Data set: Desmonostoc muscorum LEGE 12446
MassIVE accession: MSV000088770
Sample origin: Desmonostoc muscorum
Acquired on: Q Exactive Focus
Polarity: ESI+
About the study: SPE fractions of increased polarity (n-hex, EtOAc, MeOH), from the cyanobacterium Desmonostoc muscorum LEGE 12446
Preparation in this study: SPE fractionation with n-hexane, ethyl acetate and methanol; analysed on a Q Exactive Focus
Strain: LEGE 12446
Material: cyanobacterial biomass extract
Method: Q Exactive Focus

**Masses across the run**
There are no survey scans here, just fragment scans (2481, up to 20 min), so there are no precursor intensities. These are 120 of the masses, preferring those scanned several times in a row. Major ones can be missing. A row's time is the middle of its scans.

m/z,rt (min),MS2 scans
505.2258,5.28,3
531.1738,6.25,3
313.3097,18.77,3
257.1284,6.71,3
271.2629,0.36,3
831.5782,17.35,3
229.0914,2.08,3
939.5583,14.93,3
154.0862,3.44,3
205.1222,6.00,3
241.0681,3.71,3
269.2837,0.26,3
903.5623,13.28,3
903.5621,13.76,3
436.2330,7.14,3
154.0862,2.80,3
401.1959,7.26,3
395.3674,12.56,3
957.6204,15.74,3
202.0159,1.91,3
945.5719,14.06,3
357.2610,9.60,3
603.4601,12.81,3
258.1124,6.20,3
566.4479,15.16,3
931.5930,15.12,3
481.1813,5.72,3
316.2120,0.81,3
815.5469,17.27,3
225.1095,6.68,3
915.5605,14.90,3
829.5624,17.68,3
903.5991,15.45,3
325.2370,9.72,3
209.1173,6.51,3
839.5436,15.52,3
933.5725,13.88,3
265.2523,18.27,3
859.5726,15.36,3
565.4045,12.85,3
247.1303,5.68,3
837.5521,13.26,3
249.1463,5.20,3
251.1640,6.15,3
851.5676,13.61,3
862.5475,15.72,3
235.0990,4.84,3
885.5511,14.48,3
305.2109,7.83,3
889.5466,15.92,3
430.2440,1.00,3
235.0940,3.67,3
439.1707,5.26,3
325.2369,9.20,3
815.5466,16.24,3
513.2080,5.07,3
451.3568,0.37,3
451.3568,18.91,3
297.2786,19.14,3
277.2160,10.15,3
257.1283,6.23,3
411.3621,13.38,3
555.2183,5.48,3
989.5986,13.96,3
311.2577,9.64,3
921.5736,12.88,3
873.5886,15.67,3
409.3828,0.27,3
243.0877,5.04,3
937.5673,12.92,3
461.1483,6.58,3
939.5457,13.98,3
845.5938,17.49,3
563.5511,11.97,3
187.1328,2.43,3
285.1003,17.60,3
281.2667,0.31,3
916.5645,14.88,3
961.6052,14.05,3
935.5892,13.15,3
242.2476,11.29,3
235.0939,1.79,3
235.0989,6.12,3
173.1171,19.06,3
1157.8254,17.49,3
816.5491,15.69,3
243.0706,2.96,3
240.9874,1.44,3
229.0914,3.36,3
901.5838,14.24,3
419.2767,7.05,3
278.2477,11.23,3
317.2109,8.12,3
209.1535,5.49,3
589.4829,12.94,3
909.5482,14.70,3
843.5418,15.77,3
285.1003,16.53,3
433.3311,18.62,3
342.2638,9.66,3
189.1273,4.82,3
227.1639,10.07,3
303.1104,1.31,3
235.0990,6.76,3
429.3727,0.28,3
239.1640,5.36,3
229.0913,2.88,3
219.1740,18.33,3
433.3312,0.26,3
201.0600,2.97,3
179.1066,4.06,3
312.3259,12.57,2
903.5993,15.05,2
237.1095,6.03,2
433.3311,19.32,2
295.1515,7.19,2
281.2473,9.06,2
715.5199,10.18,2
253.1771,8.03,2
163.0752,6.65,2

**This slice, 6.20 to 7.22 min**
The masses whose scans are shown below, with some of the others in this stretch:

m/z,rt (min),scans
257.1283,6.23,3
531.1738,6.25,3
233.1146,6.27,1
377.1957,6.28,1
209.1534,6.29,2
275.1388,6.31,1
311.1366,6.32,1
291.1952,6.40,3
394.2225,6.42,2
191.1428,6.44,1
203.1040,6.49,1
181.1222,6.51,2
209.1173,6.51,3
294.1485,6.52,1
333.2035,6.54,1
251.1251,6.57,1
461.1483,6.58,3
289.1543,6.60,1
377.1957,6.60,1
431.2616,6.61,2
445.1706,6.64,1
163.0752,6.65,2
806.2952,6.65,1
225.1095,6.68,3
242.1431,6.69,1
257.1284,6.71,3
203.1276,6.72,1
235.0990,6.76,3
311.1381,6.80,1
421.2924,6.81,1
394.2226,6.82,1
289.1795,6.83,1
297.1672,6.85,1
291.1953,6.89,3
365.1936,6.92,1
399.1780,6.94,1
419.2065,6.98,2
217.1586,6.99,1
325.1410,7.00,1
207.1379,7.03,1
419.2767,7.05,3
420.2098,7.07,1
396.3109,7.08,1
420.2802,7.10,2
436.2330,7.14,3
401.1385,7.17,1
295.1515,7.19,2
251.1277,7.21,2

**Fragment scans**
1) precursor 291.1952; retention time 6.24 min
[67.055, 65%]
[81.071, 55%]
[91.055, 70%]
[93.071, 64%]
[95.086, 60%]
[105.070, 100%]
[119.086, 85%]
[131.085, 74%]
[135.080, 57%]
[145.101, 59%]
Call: Ion formula C18H27O3+; adduct and structure open.
Annotated peaks: 67.055: C5H7+; 81.071: C6H9+; 91.055: C7H7+; 93.071: C7H9+; 95.086: C7H11+; 105.070: C8H9+; 119.086: C9H11+; 131.085: C10H11+; 135.080: C9H11O+

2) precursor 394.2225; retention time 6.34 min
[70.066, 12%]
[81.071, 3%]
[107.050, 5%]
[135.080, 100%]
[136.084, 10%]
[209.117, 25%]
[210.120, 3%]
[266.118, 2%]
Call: [M+NH4]+ of C21H28O6, probably Bisphenol A bis(2,3-dihydroxypropyl) ether, CC(C)(c1ccc(OCC(O)CO)cc1)c1ccc(OCC(O)CO)cc1. Likely class: Benzene and substituted derivatives.
Structure candidates for C21H28O6 [M+NH4]+, most likely first: Bisphenol A bis(2,3-dihydroxypropyl) ether, CC(C)(c1ccc(OCC(O)CO)cc1)c1ccc(OCC(O)CO)cc1 88%; something else 12%
Annotated peaks: 107.050: C7H7O+; 135.080: C9H11O+

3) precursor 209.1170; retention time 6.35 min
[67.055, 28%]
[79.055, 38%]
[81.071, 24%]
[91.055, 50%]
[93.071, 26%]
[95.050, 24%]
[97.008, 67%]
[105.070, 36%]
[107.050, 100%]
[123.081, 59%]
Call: Likely formula C12H16O3 ([M+H]+, ion C12H17O3+).
Annotated peaks: 67.055: C5H7+; 79.055: C6H7+; 81.071: C6H9+; 91.055: C7H7+; 93.071: C7H9+; 95.050: C6H7O+; 105.070: C8H9+; 107.050: C7H7O+; 123.081: C8H11O+ (loss of C4H6O2)

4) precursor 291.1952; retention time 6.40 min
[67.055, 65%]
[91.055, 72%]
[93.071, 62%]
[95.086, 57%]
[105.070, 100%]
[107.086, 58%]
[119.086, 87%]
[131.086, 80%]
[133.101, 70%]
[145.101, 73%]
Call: Ion formula C18H27O3+; adduct and structure open.
Annotated peaks: 67.055: C5H7+; 91.055: C7H7+; 93.071: C7H9+; 95.086: C7H11+; 105.070: C8H9+; 107.086: C8H11+; 119.086: C9H11+; 131.086: C10H11+; 133.101: C10H13+; 145.101: C11H13+

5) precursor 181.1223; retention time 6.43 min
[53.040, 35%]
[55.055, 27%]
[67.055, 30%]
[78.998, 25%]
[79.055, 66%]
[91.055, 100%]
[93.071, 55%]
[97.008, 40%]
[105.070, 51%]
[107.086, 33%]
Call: Likely formula C11H16O2 ([M+H]+, ion C11H17O2+).
Structure candidates for C11H16O2 [M+H]+, most likely first: Dihydroactinidiolide, CC1(C)CCCC2(C)OC(=O)C=C12 13%; 5-methyl-6-[(1E,3E)-penta-1,3-dienyl]oxan-2-one, CC=CC=CC1OC(=O)CCC1C 6%; C=C(C)C1CC(=O)C2(C)OC2(C)C1 5%; 6,6,8-trimethyl-2-oxabicyclo[3.3.1]non-7-en-3-one, CC1=CC(C)(C)C2CC(=O)OC1C2 3%; something else 73%
Annotated peaks: 53.040: C4H5+; 55.055: C4H7+; 67.055: C5H7+; 79.055: C6H7+; 91.055: C7H7+ (loss of C4H10O2); 93.071: C7H9+ (loss of C4H8O2); 105.070: C8H9+ (loss of C3H8O2); 107.086: C8H11+ (loss of C3H6O2)

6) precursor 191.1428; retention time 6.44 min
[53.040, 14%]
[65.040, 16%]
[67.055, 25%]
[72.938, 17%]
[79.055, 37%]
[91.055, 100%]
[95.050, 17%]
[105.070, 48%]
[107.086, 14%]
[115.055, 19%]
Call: Likely formula C13H18O ([M+H]+, ion C13H19O+).
Annotated peaks: 53.040: C4H5+; 65.040: C5H5+; 67.055: C5H7+; 79.055: C6H7+; 91.055: C7H7+; 95.050: C6H7O+ (loss of C7H12); 105.070: C8H9+ (loss of C5H10O); 107.086: C8H11+ (loss of C5H8O)

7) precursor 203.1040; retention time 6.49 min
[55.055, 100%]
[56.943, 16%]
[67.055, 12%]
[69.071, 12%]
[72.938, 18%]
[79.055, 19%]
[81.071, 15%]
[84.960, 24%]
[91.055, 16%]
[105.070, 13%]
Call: Likely formula C11H16O2 ([M+Na]+, ion C11H16NaO2+). Another ion of the same compound would help confirm this.
Annotated peaks: 55.055: C4H7+; 67.055: C5H7+; 69.071: C5H9+; 79.055: C6H7+; 81.071: C6H9+; 91.055: C7H7+; 105.070: C8H9+ (loss of C3H7NaO2)

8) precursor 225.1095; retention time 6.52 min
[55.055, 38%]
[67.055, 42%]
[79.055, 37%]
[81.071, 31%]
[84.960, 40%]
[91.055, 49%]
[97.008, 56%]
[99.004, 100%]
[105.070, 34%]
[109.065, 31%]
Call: Likely formula C10H18O4 ([M+Na]+, ion C10H18NaO4+). Another ion of the same compound would help confirm this.
Annotated peaks: 55.055: C4H7+; 67.055: C5H7+; 79.055: C6H7+; 81.071: C6H9+; 91.055: C7H7+; 105.070: C8H9+; 109.065: C7H9O+

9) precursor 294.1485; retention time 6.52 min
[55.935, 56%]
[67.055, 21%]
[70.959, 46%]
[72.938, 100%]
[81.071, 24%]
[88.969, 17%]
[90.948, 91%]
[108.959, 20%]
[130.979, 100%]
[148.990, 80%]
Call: Likely iron adduct ion: FeC13H29NONa+.

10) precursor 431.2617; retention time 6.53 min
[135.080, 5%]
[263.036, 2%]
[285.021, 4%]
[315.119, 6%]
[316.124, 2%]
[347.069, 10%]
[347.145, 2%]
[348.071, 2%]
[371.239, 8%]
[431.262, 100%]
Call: Formula: undetermined. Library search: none.

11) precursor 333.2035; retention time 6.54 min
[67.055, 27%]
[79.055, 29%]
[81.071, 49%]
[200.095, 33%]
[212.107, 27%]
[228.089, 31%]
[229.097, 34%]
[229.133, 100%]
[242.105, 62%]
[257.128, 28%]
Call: Small ions: 81.071 C6H9+, 79.055 C6H7+. Formula: undetermined. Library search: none.

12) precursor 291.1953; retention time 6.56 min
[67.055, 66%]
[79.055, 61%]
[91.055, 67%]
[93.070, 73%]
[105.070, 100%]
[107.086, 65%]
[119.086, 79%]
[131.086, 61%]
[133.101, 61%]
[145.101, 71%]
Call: Ion formula C18H27O3+; adduct and structure open.
Annotated peaks: 67.055: C5H7+; 79.055: C6H7+; 91.055: C7H7+; 93.070: C7H9+; 105.070: C8H9+; 107.086: C8H11+; 119.086: C9H11+; 131.086: C10H11+; 133.101: C10H13+; 145.101: C11H13+

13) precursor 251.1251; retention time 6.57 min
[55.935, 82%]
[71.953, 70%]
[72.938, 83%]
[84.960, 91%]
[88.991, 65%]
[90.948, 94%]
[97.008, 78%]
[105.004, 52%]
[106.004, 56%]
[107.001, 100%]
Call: Formula: undetermined. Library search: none.

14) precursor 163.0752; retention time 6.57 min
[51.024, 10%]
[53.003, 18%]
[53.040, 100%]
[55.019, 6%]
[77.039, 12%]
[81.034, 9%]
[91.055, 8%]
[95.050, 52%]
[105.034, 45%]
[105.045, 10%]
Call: Likely formula C10H10O2 ([M+H]+, ion C10H11O2+).
Structure candidates for C10H10O2 [M+H]+, most likely first: Allyl benzoate, C=CCOC(=O)c1ccccc1 9%; 2-(oxiran-2-yl)-1-phenylethanone, O=C(CC1CO1)c1ccccc1 6%; something else 85%
Annotated peaks: 51.024: C4H3+; 53.003: C3HO+; 53.040: C4H5+; 55.019: C3H3O+; 77.039: C6H5+ (loss of C4H6O2); 81.034: C5H5O+ (loss of C5H6O); 91.055: C7H7+ (loss of C3H4O2); 95.050: C6H7O+ (loss of C4H4O); 105.034: C7H5O+ (loss of C3H6O)

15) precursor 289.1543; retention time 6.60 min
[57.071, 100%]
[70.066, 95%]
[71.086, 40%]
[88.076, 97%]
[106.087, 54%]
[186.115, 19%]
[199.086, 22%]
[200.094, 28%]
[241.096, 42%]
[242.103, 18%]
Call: Ion formula C16H21N2O3+; adduct and structure open.
Annotated peaks: 57.071: C4H9+; 70.066: C4H8N+; 71.086: C5H11+; 88.076: C4H10NO+; 106.087: C4H12NO2+

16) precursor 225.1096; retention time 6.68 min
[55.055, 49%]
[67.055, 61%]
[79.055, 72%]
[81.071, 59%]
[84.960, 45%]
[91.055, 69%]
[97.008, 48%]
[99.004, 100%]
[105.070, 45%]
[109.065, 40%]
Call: Likely formula C10H18O4 ([M+Na]+, ion C10H18NaO4+). Another ion of the same compound would help confirm this.
Annotated peaks: 55.055: C4H7+; 67.055: C5H7+; 79.055: C6H7+; 81.071: C6H9+; 91.055: C7H7+; 105.070: C8H9+; 109.065: C7H9O+

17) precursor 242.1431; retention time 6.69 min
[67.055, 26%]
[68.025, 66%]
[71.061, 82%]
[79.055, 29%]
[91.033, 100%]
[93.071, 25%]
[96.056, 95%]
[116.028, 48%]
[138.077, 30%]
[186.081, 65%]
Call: Level 3: C10H19N5S | [M+H]+ | Terbutryn or isomer | c1(NCC)nc(NC(C)(C)C)nc(SC)n1. Belongs to Organoheterocyclic compounds / Triazines.
Annotated peaks: 71.061: C3H7N2+; 91.033: C2H7N2S+; 96.056: C4H6N3+; 116.028: C3H6N3S+; 138.077: C5H8N5+

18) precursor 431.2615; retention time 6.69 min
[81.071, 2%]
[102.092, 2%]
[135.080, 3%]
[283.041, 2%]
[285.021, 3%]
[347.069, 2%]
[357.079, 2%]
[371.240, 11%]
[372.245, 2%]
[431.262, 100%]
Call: Small ions: 102.092 C5H12NO+, 81.071 C6H9+. Formula: undetermined. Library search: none.

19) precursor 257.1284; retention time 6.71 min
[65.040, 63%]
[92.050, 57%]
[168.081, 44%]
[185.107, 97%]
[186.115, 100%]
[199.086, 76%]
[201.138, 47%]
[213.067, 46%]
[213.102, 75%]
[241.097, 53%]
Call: Ion formula probably C15H17N2O2+. The call may need more than this one scan.

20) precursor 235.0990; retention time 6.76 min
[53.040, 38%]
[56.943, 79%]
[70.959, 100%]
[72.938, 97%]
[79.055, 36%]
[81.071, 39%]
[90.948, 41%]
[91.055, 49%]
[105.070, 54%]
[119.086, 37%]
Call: Likely iron adduct ion: FeC9H23O3+.

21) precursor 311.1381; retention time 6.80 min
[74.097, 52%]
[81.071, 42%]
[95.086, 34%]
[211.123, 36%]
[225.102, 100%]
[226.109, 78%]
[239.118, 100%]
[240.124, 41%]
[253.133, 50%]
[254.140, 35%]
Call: Small ions: 95.086 C7H11+, 81.071 C6H9+, 74.097 C4H12N+. Formula: undetermined. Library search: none.

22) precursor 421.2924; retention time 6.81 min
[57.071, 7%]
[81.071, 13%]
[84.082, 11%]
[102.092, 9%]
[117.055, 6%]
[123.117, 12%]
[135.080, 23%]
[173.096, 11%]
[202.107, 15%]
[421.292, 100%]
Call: Small ions: 117.055 C5H9O3+, 102.092 C5H12NO+, 84.082 C5H10N+, 81.071 C6H9+. Commonly read as 84.082 (lysine or pipecolate immonium), though other structures fit. Formula: undetermined. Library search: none.

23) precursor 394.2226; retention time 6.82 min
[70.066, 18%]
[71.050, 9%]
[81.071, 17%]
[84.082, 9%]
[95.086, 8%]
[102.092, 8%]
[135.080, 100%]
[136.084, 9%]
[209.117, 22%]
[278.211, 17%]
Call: [M+NH4]+ of C21H28O6, probably Bisphenol A bis(2,3-dihydroxypropyl) ether, CC(C)(c1ccc(OCC(O)CO)cc1)c1ccc(OCC(O)CO)cc1.
Structure candidates for C21H28O6 [M+NH4]+, most likely first: Bisphenol A bis(2,3-dihydroxypropyl) ether, CC(C)(c1ccc(OCC(O)CO)cc1)c1ccc(OCC(O)CO)cc1 82%; something else 18%
Annotated peaks: 71.050: C4H7O+; 81.071: C6H9+; 95.086: C7H11+; 135.080: C9H11O+

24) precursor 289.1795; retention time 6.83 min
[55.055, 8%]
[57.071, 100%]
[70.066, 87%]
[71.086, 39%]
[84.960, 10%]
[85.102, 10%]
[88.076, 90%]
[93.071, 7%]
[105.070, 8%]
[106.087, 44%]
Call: Small ions: 105.070 C8H9+, 93.071 C7H9+, 88.076 C4H10NO+, 85.102 C6H13+, 71.086 C5H11+, 70.066 C4H8N+. Commonly read as 70.066 (proline immonium), though other structures fit. Formula: undetermined. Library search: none.

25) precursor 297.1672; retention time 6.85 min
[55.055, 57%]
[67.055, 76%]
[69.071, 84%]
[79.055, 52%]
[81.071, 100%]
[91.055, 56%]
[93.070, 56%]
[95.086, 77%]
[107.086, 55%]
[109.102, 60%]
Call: Small ions: 109.102 C8H13+, 107.086 C8H11+, 95.086 C7H11+, 93.070 C7H9+, 91.055 C7H7+, 81.071 C6H9+, 79.055 C6H7+. Commonly read as 91.055 (benzyl or tropylium), though other structures fit. Formula: undetermined. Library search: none.

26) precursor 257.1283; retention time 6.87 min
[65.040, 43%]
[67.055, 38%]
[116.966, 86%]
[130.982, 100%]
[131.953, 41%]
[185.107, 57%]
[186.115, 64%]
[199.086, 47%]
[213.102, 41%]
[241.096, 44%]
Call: Small ions: 67.055 C5H7+. Formula: undetermined. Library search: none.

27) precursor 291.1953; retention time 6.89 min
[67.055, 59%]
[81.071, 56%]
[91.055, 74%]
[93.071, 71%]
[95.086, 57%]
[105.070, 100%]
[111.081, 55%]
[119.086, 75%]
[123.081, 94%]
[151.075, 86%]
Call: Ion formula C18H27O3+; adduct and structure open.
Annotated peaks: 67.055: C5H7+; 81.071: C6H9+; 91.055: C7H7+; 93.071: C7H9+; 95.086: C7H11+; 105.070: C8H9+; 111.081: C7H11O+; 119.086: C9H11+; 123.081: C8H11O+

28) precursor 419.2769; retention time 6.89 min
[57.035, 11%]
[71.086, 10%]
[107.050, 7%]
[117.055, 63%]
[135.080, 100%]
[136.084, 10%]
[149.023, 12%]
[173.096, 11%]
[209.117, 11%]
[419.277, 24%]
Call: Small ions: 117.055 C5H9O3+, 107.050 C7H7O+, 71.086 C5H11+. Formula: undetermined. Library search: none.

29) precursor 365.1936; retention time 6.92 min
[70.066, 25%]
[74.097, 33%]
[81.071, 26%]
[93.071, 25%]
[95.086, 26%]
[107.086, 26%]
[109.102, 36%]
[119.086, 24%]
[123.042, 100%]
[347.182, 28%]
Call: Small ions: 119.086 C9H11+, 109.102 C8H13+, 107.086 C8H11+, 95.086 C7H11+, 93.071 C7H9+, 81.071 C6H9+. Formula: undetermined. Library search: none.

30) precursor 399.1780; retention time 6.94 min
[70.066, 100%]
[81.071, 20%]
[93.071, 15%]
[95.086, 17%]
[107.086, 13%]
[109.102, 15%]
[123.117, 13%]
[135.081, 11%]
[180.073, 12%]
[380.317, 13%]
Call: Small ions: 123.117 C9H15+, 109.102 C8H13+, 107.086 C8H11+, 95.086 C7H11+, 93.071 C7H9+, 81.071 C6H9+. Formula: undetermined. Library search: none.

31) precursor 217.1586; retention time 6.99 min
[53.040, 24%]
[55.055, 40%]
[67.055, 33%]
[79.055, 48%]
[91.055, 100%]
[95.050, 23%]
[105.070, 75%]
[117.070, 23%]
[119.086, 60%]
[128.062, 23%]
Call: Ion formula C15H21O+; adduct and structure open.
Annotated peaks: 53.040: C4H5+; 55.055: C4H7+; 67.055: C5H7+; 79.055: C6H7+; 91.055: C7H7+; 95.050: C6H7O+; 105.070: C8H9+; 117.070: C9H9+; 119.086: C9H11+ (loss of C6H10O); 128.062: C10H8+•

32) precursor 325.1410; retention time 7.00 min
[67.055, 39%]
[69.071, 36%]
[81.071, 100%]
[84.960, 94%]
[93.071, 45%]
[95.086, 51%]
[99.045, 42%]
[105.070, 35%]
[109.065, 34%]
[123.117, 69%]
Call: Small ions: 109.065 C7H9O+, 105.070 C8H9+, 99.045 C5H7O2+, 95.086 C7H11+, 93.071 C7H9+, 81.071 C6H9+, 69.071 C5H9+, 67.055 C5H7+. Formula: undetermined. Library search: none.

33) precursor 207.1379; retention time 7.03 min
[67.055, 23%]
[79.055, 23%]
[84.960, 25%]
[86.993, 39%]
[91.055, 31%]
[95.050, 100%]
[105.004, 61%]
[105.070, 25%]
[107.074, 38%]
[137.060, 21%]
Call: Ion formula probably C13H19O2+.
Annotated peaks: 67.055: C5H7+; 79.055: C6H7+; 91.055: C7H7+; 95.050: C6H7O+; 105.070: C8H9+; 137.060: C8H9O2+ (loss of C5H10)

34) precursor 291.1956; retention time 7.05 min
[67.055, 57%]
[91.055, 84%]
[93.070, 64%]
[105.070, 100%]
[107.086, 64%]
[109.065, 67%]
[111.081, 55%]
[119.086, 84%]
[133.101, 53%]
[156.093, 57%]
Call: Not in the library, but it fragments like 4-Androsten-11beta-ol-3,17-dione (CC12CC(O)C3C(CCC4=CC(=O)CCC43C)C1CCC2=O) offset by -12.0000 = -C. 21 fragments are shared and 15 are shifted. Ion C18H27O3+, neutral C18H26O3. The formula is firmer than the structure.
Annotated peaks: 67.055: C5H7+; 91.055: C7H7+; 93.070: C7H9+; 105.070: C8H9+; 107.086: C8H11+; 109.065: C7H9O+; 111.081: C7H11O+; 119.086: C9H11+; 133.101: C10H13+

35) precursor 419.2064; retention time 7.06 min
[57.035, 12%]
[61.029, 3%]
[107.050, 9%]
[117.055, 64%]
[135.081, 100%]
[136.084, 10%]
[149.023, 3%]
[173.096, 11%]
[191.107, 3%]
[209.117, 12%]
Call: Likely formula C23H30O7 ([M+H]+, ion C23H31O7+). Likely class: Benzene and substituted derivatives.
Structure candidates for C23H30O7 [M+H]+, most likely first: CC(=O)OCC(O)COc1ccc(C(C)(C)c2ccc(OCC(O)CO)cc2)cc1 (in silico) 14%; CC(=O)OC(CO)COc1ccc(C(C)(C)c2ccc(OCC(O)CO)cc2)cc1 (in silico) 5%; something else 81%
Annotated peaks: 57.035: C3H5O+; 107.050: C7H7O+; 117.055: C5H9O3+; 135.081: C9H11O+; 173.096: C12H13O+

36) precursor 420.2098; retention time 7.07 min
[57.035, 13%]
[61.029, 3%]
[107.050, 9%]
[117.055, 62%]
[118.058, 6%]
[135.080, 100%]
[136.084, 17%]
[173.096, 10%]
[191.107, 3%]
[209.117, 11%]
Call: Likely formula C23H30O7 ([M+H]+, ion C23H31O7+). Likely class: Benzene and substituted derivatives. The selected precursor is its M+1 isotope peak.

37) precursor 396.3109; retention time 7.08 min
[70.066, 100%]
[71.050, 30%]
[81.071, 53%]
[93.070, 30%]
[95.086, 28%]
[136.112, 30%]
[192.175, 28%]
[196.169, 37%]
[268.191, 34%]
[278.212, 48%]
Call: Small ions: 95.086 C7H11+, 93.070 C7H9+, 81.071 C6H9+, 71.050 C4H7O+, 70.066 C4H8N+. Commonly read as 70.066 (proline immonium), though other structures fit. Formula: undetermined. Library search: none.

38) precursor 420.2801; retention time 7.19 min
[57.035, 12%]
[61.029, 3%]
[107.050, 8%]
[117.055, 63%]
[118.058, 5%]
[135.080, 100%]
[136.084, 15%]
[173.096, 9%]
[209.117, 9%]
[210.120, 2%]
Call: Small ions: 117.055 C5H9O3+, 107.050 C7H7O+. Formula: undetermined. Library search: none.

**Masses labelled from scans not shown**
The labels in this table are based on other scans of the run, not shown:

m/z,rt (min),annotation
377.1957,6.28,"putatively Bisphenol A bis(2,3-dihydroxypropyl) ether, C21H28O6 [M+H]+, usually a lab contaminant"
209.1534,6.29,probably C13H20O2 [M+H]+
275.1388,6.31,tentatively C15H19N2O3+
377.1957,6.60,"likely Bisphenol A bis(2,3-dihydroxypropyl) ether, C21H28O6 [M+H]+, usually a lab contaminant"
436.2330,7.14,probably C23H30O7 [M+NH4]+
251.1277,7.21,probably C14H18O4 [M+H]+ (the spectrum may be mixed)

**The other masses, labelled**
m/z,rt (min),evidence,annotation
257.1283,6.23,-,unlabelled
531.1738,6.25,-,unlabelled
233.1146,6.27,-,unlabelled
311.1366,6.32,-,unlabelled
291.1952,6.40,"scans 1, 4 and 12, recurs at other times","C18H27O3+ (perhaps background, or a peak's tail)"
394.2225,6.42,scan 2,"likely Bisphenol A bis(2,3-dihydroxypropyl) ether, C21H28O6 [M+NH4]+, usually a lab contaminant"
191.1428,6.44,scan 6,probably C13H18O [M+H]+
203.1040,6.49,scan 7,probably C11H16O2 [M+Na]+
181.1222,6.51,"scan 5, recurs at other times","probably C11H16O2 [M+H]+ (perhaps background, or a peak's tail)"
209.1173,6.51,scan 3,probably C12H16O3 [M+H]+
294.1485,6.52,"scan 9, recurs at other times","probably an iron adduct ion (perhaps background, or a peak's tail)"
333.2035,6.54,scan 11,unlabelled
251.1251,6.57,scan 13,unlabelled
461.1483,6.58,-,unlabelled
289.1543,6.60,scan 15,C16H21N2O3+
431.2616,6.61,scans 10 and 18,unlabelled
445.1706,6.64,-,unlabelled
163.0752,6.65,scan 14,probably C10H10O2 [M+H]+
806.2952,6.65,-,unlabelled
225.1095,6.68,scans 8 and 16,probably C10H18O4 [M+Na]+
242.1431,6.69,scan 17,"tentatively Terbutryn or an isomer, C10H19N5S [M+H]+"
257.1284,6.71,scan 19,tentatively C15H17N2O2+
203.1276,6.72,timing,probably [M+H]+ of the molecule that gives 225.1095 (C10H18O4)
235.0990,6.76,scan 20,probably an iron adduct ion
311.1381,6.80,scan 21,unlabelled
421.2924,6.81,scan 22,unlabelled
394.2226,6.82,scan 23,"likely Bisphenol A bis(2,3-dihydroxypropyl) ether, C21H28O6 [M+NH4]+, usually a lab contaminant"
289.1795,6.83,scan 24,unlabelled
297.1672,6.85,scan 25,unlabelled
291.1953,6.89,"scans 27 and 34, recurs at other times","C18H27O3+ (perhaps background, or a peak's tail)"
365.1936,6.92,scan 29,unlabelled
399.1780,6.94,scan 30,unlabelled
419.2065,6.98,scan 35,probably C23H30O7 [M+H]+
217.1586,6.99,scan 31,C15H21O+
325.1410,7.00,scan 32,unlabelled
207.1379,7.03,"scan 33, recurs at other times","tentatively C13H19O2+ (perhaps background, or a peak's tail)"
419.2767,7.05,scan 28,unlabelled
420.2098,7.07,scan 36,perhaps an isotope peak of C23H31O7+
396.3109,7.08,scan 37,unlabelled
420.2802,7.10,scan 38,unlabelled
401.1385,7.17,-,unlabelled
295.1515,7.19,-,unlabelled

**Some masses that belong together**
- At 6.68 min, 2 masses probably come from one molecule, C10H18O4: 225.1095 [M+Na]+ and 203.1276 [M+H]+.